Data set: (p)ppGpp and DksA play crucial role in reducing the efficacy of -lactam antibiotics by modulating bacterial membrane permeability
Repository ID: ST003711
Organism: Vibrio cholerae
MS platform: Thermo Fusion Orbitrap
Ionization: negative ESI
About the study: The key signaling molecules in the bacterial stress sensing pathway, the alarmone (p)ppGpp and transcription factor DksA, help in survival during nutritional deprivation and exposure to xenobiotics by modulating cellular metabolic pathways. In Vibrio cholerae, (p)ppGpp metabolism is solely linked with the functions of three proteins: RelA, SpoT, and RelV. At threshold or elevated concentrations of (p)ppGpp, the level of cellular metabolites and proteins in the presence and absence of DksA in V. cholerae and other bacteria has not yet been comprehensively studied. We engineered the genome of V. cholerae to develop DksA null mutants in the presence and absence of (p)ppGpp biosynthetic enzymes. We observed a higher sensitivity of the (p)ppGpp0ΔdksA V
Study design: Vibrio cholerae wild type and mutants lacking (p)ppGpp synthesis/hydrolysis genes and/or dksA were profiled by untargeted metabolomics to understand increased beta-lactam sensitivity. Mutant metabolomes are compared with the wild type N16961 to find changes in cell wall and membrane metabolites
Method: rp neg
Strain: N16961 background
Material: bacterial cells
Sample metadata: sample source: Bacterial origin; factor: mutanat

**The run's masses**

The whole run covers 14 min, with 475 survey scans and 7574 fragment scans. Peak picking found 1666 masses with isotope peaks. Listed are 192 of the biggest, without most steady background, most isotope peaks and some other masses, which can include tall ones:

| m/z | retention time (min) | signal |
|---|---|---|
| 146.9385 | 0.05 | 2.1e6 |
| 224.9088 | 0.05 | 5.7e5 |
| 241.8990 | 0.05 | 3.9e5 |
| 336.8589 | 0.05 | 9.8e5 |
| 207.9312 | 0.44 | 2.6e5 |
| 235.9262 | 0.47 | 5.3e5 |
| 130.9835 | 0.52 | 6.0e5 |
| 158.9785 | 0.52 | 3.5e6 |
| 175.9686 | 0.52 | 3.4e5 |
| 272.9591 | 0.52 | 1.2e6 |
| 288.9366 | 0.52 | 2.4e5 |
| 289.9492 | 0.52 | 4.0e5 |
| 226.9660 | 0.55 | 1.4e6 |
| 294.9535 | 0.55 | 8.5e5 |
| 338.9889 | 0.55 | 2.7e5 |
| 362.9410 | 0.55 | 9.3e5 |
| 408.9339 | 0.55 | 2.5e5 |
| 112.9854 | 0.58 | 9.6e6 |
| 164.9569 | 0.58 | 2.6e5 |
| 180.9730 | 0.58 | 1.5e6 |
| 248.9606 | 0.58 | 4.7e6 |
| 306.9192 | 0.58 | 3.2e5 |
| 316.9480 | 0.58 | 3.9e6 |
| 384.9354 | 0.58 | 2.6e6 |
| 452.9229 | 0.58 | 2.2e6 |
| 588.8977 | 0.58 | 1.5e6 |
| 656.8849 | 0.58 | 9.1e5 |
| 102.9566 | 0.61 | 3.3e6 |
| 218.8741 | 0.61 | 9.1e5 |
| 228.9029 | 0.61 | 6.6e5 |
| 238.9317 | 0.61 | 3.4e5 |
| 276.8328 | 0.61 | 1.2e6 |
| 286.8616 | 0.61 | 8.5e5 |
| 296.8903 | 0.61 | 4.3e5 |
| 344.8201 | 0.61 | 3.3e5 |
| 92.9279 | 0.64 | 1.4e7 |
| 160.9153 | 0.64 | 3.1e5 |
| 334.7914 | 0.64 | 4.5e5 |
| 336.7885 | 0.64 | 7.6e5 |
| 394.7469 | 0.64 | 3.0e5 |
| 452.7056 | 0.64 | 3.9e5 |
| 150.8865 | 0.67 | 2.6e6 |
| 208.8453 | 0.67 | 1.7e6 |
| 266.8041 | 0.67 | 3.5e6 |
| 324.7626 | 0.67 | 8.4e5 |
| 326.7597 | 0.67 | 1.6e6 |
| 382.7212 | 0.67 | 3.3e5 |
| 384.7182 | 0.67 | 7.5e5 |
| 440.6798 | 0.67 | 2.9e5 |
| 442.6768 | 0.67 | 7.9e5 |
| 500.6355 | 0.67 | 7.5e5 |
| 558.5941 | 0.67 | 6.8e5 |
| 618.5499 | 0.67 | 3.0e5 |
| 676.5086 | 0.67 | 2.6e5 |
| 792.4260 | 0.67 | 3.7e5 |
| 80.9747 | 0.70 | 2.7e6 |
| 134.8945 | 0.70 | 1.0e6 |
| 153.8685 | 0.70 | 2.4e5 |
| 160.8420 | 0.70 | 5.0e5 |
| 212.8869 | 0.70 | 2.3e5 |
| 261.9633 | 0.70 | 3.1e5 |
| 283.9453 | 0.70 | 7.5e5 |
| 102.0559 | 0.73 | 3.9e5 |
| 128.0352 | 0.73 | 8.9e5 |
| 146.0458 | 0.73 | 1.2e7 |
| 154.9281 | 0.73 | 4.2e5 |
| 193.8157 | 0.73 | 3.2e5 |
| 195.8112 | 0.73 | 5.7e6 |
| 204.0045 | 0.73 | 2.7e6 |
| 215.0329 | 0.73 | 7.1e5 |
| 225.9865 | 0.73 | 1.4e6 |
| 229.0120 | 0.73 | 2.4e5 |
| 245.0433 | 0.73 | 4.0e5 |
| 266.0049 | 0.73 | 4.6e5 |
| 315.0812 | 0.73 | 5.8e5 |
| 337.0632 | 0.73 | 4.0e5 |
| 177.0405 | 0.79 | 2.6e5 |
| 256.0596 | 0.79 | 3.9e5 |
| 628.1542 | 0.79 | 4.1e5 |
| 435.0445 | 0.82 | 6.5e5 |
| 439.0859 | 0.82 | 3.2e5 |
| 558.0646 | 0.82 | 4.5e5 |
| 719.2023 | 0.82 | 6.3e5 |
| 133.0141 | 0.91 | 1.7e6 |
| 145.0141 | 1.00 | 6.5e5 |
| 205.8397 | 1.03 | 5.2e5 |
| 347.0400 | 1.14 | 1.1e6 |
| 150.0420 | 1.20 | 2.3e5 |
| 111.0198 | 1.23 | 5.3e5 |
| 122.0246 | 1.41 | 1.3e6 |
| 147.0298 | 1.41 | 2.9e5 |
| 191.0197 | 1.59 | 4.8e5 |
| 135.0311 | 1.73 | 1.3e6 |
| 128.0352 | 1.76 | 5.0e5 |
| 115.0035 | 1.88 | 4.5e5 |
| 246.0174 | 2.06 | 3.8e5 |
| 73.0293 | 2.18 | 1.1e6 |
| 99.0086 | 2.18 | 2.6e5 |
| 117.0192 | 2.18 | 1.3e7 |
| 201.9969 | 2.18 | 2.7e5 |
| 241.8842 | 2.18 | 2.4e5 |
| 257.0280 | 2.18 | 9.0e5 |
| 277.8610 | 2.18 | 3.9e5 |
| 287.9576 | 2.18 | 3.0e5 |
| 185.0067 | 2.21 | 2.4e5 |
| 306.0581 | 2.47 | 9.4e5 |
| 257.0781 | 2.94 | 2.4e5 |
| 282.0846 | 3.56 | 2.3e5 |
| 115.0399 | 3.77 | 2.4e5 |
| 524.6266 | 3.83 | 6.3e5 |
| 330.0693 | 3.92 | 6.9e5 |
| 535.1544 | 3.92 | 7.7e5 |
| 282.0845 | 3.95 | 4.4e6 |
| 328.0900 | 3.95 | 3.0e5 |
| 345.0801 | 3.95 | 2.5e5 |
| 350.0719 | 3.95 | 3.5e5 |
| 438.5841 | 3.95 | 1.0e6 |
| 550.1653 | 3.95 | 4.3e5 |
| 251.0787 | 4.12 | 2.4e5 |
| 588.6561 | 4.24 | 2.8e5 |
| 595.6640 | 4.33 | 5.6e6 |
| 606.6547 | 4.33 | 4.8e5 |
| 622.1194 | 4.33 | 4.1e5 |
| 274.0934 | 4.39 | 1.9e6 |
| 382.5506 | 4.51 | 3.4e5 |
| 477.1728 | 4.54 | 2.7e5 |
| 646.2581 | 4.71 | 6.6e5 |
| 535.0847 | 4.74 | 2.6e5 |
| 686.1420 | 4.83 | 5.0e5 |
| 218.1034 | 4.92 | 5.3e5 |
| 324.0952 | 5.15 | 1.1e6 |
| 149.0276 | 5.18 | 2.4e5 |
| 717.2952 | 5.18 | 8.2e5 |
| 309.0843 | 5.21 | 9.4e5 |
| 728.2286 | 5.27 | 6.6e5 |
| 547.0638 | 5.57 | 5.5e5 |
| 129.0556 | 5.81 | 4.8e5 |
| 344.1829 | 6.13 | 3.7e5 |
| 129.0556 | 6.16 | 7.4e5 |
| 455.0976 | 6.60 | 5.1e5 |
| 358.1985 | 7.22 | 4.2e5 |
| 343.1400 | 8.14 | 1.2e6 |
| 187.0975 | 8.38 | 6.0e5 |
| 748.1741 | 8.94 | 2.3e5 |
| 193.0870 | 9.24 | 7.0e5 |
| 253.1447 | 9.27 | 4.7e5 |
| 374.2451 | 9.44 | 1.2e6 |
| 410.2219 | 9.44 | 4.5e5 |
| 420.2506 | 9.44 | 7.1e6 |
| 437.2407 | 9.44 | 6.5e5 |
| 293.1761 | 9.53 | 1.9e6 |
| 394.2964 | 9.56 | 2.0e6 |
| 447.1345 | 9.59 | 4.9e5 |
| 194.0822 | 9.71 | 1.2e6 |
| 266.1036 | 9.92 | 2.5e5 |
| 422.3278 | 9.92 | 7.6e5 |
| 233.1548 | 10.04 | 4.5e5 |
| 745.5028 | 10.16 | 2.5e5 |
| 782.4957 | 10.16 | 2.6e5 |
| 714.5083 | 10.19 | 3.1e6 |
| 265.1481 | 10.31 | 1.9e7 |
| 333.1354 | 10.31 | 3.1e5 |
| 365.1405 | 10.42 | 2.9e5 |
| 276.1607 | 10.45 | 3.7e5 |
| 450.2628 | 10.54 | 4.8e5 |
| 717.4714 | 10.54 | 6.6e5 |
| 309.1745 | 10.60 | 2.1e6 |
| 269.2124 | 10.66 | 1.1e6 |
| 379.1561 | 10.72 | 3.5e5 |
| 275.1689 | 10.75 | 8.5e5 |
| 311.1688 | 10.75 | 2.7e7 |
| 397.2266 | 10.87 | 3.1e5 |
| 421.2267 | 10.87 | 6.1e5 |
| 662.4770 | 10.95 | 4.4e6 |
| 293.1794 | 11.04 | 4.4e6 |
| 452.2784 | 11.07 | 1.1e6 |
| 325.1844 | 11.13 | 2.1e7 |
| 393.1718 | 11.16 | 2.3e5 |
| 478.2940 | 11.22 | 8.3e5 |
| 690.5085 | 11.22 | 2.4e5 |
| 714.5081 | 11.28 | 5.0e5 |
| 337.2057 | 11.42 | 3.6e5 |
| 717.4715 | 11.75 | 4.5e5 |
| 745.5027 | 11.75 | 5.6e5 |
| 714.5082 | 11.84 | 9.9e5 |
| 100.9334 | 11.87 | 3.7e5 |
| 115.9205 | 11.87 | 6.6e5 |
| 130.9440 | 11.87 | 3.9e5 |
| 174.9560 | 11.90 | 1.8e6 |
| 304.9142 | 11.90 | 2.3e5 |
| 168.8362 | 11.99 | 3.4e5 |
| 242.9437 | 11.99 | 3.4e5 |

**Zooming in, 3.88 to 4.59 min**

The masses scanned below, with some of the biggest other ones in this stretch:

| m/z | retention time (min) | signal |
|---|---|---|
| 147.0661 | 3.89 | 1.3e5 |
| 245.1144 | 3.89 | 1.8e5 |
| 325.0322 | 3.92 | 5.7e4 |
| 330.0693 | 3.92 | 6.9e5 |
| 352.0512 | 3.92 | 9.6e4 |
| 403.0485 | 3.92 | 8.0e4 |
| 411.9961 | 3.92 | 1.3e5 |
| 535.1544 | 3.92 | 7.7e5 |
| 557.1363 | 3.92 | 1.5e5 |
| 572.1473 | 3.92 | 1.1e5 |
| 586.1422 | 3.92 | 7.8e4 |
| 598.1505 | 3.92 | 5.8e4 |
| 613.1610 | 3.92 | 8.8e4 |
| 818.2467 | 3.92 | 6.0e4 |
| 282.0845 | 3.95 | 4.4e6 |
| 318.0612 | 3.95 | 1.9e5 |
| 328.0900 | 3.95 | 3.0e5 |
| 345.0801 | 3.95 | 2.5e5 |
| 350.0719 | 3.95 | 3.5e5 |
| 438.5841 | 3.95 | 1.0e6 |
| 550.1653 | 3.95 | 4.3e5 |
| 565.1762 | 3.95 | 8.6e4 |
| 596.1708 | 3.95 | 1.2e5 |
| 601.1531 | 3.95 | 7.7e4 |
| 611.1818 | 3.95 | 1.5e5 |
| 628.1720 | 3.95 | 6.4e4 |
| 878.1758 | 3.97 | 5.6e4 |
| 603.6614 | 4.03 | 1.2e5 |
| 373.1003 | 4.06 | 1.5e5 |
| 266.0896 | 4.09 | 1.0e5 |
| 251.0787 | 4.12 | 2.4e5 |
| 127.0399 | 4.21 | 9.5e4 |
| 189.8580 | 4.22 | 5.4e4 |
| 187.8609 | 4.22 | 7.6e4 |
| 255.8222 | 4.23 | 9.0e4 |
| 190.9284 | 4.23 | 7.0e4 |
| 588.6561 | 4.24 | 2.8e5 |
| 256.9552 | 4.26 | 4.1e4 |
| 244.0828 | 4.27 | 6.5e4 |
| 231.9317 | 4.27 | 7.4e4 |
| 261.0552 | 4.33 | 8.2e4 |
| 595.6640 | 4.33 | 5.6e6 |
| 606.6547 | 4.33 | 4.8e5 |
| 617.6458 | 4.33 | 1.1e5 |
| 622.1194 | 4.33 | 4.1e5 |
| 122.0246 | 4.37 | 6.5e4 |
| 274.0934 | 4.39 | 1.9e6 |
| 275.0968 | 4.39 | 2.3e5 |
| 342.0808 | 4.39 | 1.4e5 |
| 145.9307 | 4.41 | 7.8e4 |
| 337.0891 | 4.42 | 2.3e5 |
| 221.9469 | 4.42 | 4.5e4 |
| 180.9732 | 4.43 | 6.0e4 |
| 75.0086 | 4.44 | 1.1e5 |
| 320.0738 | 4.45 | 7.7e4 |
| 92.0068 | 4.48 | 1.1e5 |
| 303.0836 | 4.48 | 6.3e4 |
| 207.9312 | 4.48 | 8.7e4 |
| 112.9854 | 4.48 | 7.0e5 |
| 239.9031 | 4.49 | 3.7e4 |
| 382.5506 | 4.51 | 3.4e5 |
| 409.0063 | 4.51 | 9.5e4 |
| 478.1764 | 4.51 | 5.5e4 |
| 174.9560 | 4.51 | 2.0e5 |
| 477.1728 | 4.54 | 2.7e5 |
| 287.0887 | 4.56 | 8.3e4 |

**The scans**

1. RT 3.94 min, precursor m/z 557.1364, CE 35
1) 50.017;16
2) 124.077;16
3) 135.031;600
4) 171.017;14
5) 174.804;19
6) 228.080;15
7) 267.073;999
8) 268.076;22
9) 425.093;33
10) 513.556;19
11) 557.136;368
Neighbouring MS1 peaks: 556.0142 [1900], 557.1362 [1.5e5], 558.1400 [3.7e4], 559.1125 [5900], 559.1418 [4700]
The ion is C20H22N8NaO10-. This ion alone may not settle the call.
Peak formulas, by exact mass:
- 557.136 = C20H22N8NaO10- (precursor)
- 267.073 = C10H11N4O5-
- 135.031 = C5H3N4O-

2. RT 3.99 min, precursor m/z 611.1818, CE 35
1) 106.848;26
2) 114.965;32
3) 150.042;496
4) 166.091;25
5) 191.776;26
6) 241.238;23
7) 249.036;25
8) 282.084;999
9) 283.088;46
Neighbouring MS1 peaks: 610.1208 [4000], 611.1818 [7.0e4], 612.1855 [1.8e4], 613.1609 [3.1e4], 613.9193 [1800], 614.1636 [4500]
Ion formula probably C21H27N10O12-. This ion alone may not settle the call.
Peak formulas, by exact mass:
- 282.084 = C10H12N5O5-
- 150.042 = C5H4N5O-

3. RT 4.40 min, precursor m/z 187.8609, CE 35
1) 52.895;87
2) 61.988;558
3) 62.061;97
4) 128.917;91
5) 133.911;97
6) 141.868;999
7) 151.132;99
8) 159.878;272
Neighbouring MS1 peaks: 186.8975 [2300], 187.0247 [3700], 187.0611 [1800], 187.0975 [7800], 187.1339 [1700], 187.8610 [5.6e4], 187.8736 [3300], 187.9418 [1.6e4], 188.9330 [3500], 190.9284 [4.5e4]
Likely inorganic or metal-containing ion. This scan alone may not settle the call.

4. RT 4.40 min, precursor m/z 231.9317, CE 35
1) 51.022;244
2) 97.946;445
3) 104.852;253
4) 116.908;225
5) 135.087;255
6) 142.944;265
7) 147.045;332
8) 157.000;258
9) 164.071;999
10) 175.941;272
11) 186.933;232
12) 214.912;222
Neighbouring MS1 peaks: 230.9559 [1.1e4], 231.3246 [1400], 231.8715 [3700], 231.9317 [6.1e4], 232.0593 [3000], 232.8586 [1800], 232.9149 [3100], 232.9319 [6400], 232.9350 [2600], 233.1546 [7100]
Likely inorganic or metal-containing ion. This scan alone may not settle the call.

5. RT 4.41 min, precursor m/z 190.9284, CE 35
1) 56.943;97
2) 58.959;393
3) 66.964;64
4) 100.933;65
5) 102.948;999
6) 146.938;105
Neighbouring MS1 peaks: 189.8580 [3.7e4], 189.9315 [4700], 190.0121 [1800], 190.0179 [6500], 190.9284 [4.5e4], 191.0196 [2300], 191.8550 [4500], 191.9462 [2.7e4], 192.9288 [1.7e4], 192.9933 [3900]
Likely inorganic or metal-containing ion.

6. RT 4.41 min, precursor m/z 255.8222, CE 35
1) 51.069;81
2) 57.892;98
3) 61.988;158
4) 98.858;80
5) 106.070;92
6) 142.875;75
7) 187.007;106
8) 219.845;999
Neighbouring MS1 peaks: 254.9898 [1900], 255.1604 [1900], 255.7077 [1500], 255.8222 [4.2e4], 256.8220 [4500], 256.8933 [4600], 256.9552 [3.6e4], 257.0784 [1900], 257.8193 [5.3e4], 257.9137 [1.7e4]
Likely inorganic or metal-containing ion. This scan alone may not settle the call.

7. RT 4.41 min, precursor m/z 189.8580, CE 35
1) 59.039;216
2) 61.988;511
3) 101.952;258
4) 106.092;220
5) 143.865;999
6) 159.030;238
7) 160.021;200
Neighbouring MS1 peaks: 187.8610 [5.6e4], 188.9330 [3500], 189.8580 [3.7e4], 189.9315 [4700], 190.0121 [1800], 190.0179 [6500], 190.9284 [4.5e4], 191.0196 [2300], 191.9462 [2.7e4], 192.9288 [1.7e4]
Likely inorganic or metal-containing ion. This scan alone may not settle the call.

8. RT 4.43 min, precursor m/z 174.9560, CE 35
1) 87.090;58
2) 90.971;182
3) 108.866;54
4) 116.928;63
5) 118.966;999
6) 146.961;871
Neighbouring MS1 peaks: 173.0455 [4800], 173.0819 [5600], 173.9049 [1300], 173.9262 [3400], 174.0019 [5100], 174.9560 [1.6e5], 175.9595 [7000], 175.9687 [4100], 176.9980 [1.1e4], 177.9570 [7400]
Likely calcium adduct ion: CaC3H3O6-.

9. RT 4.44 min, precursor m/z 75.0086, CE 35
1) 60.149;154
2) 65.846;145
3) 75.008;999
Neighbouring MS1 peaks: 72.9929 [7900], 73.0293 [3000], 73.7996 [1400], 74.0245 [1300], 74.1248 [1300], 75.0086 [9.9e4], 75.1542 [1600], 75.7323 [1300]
The ion is C2H3O3-. This scan alone may not settle the call.

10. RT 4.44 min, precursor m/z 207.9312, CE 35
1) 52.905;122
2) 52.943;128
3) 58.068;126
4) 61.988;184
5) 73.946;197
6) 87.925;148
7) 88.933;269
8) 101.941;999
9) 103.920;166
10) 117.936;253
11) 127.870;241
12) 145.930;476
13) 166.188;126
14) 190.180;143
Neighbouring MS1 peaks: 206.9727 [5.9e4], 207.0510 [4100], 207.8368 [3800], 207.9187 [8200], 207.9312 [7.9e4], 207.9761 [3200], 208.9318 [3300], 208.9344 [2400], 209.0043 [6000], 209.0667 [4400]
Likely inorganic or metal-containing ion.

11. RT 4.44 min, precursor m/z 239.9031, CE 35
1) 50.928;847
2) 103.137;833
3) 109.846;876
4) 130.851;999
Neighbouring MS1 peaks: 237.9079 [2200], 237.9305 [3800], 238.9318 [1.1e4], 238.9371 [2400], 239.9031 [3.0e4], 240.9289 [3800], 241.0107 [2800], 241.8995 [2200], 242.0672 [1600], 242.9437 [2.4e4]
Likely inorganic or metal-containing ion.

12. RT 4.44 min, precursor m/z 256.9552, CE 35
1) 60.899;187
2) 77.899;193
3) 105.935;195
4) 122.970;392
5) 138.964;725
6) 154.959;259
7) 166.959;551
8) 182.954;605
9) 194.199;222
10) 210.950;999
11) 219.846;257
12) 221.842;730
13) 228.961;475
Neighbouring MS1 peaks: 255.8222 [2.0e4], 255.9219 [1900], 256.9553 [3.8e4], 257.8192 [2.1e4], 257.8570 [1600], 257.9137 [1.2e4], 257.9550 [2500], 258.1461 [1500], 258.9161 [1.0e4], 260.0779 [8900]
Likely inorganic or metal-containing ion.

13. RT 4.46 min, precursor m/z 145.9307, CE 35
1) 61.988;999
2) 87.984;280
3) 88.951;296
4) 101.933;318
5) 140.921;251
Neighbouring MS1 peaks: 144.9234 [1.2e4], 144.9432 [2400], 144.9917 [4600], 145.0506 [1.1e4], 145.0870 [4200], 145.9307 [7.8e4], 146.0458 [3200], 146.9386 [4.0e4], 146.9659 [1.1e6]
Likely inorganic or metal-containing ion.

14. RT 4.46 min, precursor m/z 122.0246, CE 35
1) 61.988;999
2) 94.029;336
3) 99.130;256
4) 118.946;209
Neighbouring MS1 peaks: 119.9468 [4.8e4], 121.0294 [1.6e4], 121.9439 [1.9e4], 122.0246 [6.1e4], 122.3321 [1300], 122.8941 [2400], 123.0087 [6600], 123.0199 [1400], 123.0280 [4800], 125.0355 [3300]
Ion formula probably C6H4NO2-. This scan alone may not settle the call. Some main peaks are unassigned, so the spectrum may be mixed.

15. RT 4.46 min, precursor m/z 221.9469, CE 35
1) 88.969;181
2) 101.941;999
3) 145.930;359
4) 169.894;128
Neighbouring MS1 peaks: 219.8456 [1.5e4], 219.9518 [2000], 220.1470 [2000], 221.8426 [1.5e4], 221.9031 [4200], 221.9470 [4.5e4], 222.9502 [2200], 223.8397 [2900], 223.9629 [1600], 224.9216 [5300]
Likely metal adduct ion.

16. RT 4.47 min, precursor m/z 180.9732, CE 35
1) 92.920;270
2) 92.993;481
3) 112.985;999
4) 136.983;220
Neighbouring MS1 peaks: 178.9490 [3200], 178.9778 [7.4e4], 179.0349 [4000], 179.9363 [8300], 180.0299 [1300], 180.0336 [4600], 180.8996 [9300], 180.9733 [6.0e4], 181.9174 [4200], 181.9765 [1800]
Likely inorganic or metal-containing ion.

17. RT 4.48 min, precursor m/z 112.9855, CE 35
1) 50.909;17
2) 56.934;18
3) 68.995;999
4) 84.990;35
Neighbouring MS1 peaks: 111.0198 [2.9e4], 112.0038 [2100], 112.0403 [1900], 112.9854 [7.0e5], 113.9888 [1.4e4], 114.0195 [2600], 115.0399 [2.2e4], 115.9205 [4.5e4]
[M-H]- of C2HF3O2, probably Trifluoroacetic acid, O=C(O)C(F)(F)F. This scan alone may not settle the call.
Peak formulas, by exact mass:
- 68.995 = CF3- (CO2 lost)
Possible structures for C2HF3O2 [M-H]- (probability):
- Trifluoroacetic acid, O=C(O)C(F)(F)F 0.76
- something else 0.24

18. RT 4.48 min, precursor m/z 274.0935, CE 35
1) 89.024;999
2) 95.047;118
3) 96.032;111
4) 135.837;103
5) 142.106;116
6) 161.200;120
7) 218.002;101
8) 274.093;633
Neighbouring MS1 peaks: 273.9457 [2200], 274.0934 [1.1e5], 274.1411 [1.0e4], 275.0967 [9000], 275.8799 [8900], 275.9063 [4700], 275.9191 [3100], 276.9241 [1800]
Likely formula C11H17NO7 ([M-H]-, ion C11H16NO7-). This scan alone may not settle the call.
Peak formulas, by exact mass:
- 274.093 = C11H16NO7- (precursor)
- 89.024 = C3H5O3- (C8H11NO4 lost)
Possible structures for C11H17NO7 [M-H]- (probability):
- CC(O)=NC1C2OCC(O2)C(O)C1OC(C)C(=O)O 0.39
- CC(=O)NC1C2COC(O2)C(O)C1OC(C)C(=O)O 0.06
- something else 0.55

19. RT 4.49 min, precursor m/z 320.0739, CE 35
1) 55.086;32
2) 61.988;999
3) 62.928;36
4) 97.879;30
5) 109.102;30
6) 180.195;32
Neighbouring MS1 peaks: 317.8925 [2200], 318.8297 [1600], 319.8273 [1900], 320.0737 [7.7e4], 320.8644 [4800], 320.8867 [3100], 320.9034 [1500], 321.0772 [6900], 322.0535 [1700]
Formula candidates: C10H14N3O9-, score 0.87. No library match.

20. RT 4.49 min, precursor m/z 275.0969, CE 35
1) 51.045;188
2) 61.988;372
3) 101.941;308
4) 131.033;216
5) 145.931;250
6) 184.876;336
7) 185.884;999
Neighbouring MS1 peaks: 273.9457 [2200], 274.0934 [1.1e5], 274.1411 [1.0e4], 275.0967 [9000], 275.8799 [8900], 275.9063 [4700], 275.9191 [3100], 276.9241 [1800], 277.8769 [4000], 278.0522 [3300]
Ion formula probably C11H16NO7-. What was isolated is the M+1 isotope of that ion.

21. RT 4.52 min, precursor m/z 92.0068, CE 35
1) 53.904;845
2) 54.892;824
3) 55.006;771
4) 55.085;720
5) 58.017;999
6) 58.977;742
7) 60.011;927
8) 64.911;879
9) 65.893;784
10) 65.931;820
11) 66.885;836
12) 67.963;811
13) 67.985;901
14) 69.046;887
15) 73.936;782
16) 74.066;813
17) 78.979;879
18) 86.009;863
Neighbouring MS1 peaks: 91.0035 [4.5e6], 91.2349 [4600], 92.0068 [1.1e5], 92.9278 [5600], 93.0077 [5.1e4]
Likely inorganic or metal-containing ion.

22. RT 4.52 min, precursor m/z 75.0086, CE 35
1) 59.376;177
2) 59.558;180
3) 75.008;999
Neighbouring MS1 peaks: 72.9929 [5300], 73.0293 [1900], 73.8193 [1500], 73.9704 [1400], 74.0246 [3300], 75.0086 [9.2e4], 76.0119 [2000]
The ion is C2H3O3-. This scan alone may not settle the call.

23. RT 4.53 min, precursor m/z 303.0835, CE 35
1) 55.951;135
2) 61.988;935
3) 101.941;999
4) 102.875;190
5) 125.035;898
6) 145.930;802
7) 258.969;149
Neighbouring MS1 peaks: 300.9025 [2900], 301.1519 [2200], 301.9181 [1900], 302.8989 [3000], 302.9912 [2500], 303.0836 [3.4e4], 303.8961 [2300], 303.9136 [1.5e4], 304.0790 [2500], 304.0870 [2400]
The ion is C11H15N2O8-. This scan alone may not settle the call. Some main peaks are unassigned, so the spectrum may be mixed.

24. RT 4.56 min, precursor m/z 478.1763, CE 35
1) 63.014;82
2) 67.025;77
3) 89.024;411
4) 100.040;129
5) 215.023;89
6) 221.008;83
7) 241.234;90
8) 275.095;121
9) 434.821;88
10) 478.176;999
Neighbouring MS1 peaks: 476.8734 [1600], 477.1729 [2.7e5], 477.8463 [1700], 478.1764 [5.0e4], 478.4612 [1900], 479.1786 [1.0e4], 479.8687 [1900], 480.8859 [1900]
[M-H]- of C19H30N2O12; a weak lead is (NAG)(anNAM)-None, CC(=O)NC1C(OC2C3COC(O3)C(NC(C)=O)C2OC(C)C(=O)O)OC(CO)C(O)C1O or something close to it. What was isolated is the M+1 isotope of that ion.

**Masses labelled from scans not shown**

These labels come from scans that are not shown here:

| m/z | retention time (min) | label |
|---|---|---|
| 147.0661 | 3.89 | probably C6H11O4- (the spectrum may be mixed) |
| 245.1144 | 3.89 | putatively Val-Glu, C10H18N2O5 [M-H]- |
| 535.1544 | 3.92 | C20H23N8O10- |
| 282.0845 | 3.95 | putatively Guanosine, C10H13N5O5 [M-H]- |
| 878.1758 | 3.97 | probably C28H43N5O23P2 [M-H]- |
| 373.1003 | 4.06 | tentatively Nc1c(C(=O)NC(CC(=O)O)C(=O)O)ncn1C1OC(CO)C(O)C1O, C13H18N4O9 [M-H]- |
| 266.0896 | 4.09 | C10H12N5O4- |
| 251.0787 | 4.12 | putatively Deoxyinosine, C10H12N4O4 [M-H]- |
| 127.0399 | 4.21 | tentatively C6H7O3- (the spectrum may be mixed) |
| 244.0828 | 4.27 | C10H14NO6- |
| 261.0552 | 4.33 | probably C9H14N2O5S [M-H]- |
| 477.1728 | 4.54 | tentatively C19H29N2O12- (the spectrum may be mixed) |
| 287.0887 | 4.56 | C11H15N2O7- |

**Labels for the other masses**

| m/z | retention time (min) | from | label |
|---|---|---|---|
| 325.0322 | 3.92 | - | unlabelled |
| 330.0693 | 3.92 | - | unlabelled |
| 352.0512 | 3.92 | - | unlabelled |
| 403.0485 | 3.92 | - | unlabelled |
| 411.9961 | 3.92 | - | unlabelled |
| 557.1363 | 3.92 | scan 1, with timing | probably [M+Na-2H]- of the molecule that gives 535.1544 (C20H24N8O10) |
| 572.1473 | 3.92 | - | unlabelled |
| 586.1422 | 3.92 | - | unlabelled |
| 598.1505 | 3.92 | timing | probably [M+NO3]- of the molecule that gives 535.1544 (C20H24N8O10) |
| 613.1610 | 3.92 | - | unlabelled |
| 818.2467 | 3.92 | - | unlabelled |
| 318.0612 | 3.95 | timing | probably [M+Cl]- of the molecule that gives 282.0845 (putatively Guanosine) |
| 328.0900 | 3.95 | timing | probably [M+HCOO]- of the molecule that gives 282.0845 (putatively Guanosine) |
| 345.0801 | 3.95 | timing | probably [M+NO3]- of the molecule that gives 282.0845 (putatively Guanosine) |
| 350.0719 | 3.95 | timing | probably [M-H+HCOONa]- of the molecule that gives 282.0845 (putatively Guanosine) |
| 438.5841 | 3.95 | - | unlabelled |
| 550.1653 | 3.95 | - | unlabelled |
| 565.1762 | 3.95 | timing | probably [2M-H]- of the molecule that gives 282.0845 (putatively Guanosine) |
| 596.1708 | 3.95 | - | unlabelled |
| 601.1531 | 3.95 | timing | probably [M+Cl]- of the molecule that gives 611.1818 (tentatively C20H26N10O10) |
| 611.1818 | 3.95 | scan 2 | tentatively C21H27N10O12-, which with 601.1531 and 628.1720 fits [M+HCOO]- of C20H26N10O10 |
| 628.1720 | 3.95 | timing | probably [M+NO3]- of the molecule that gives 611.1818 (tentatively C20H26N10O10) |
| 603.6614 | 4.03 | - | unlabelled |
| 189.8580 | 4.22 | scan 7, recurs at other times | probably an inorganic or metal-containing ion (perhaps background, or a peak's tail) |
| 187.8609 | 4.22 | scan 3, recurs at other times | probably an inorganic or metal-containing ion (perhaps background, or a peak's tail) |
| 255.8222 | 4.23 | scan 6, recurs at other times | probably an inorganic or metal-containing ion (perhaps background, or a peak's tail) |
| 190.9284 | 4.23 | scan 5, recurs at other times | probably an inorganic or metal-containing ion (perhaps background, or a peak's tail) |
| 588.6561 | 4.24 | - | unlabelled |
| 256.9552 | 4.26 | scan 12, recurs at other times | probably an inorganic or metal-containing ion (perhaps background, or a peak's tail) |
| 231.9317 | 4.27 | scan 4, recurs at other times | probably an inorganic or metal-containing ion (perhaps background, or a peak's tail) |
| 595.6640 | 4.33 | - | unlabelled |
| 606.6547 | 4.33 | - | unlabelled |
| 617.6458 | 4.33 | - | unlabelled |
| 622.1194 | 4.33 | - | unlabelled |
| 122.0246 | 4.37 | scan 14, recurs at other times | tentatively C6H4NO2- (the spectrum may be mixed) (perhaps background, or a peak's tail) |
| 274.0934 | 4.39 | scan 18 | probably C11H17NO7 [M-H]- |
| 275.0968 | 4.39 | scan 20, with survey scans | probably an isotope peak of 274.0934 |
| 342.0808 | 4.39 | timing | probably [M-H+HCOONa]- of the molecule that gives 274.0934 (C11H17NO7) |
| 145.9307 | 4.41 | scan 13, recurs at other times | probably an inorganic or metal-containing ion (perhaps background, or a peak's tail) |
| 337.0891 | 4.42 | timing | probably [M+NO3]- of the molecule that gives 274.0934 (C11H17NO7) |
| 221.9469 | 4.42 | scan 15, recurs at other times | probably a metal adduct ion (perhaps background, or a peak's tail) |
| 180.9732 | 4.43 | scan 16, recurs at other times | probably an inorganic or metal-containing ion (perhaps background, or a peak's tail) |
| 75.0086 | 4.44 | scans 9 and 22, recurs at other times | probably C2H3O3- (perhaps background, or a peak's tail) |
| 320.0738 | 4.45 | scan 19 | unlabelled |
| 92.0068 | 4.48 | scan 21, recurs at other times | probably an inorganic or metal-containing ion (perhaps background, or a peak's tail) |
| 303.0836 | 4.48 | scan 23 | probably C11H15N2O8- (the spectrum may be mixed) |
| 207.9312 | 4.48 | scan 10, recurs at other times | probably an inorganic or metal-containing ion (perhaps background, or a peak's tail) |
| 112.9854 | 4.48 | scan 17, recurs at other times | likely Trifluoroacetic acid, C2HF3O2 [M-H]-, usually a lab contaminant (perhaps background, or a peak's tail) |
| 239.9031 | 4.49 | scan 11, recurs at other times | probably an inorganic or metal-containing ion (perhaps background, or a peak's tail) |
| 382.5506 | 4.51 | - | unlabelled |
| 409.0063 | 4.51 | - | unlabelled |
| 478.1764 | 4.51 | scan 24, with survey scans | probably an isotope peak of 477.1728 |
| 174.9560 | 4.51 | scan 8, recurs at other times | probably a calcium adduct ion (perhaps background, or a peak's tail) |

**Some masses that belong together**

- At 3.92 min, 3 masses probably come from one molecule, C20H24N8O10: 535.1544 [M-H]-, 598.1505 [M+NO3]- and 557.1363 [M+Na-2H]-.
- At 3.95 min, 6 masses probably come from one molecule, putatively Guanosine (C10H13N5O5): 282.0845 [M-H]-, 328.0900 [M+HCOO]-, 318.0612 [M+Cl]-, 345.0801 [M+NO3]-, 350.0719 [M-H+HCOONa]- and 565.1762 [2M-H]-.
- At 3.95 min, 3 masses probably come from one molecule, C20H26N10O10: 611.1818 [M+HCOO]-, 601.1531 [M+Cl]- and 628.1720 [M+NO3]-.
- At 4.39 min, 3 masses probably come from one molecule, C11H17NO7: 274.0934 [M-H]-, 337.0891 [M+NO3]- and 342.0808 [M-H+HCOONa]-.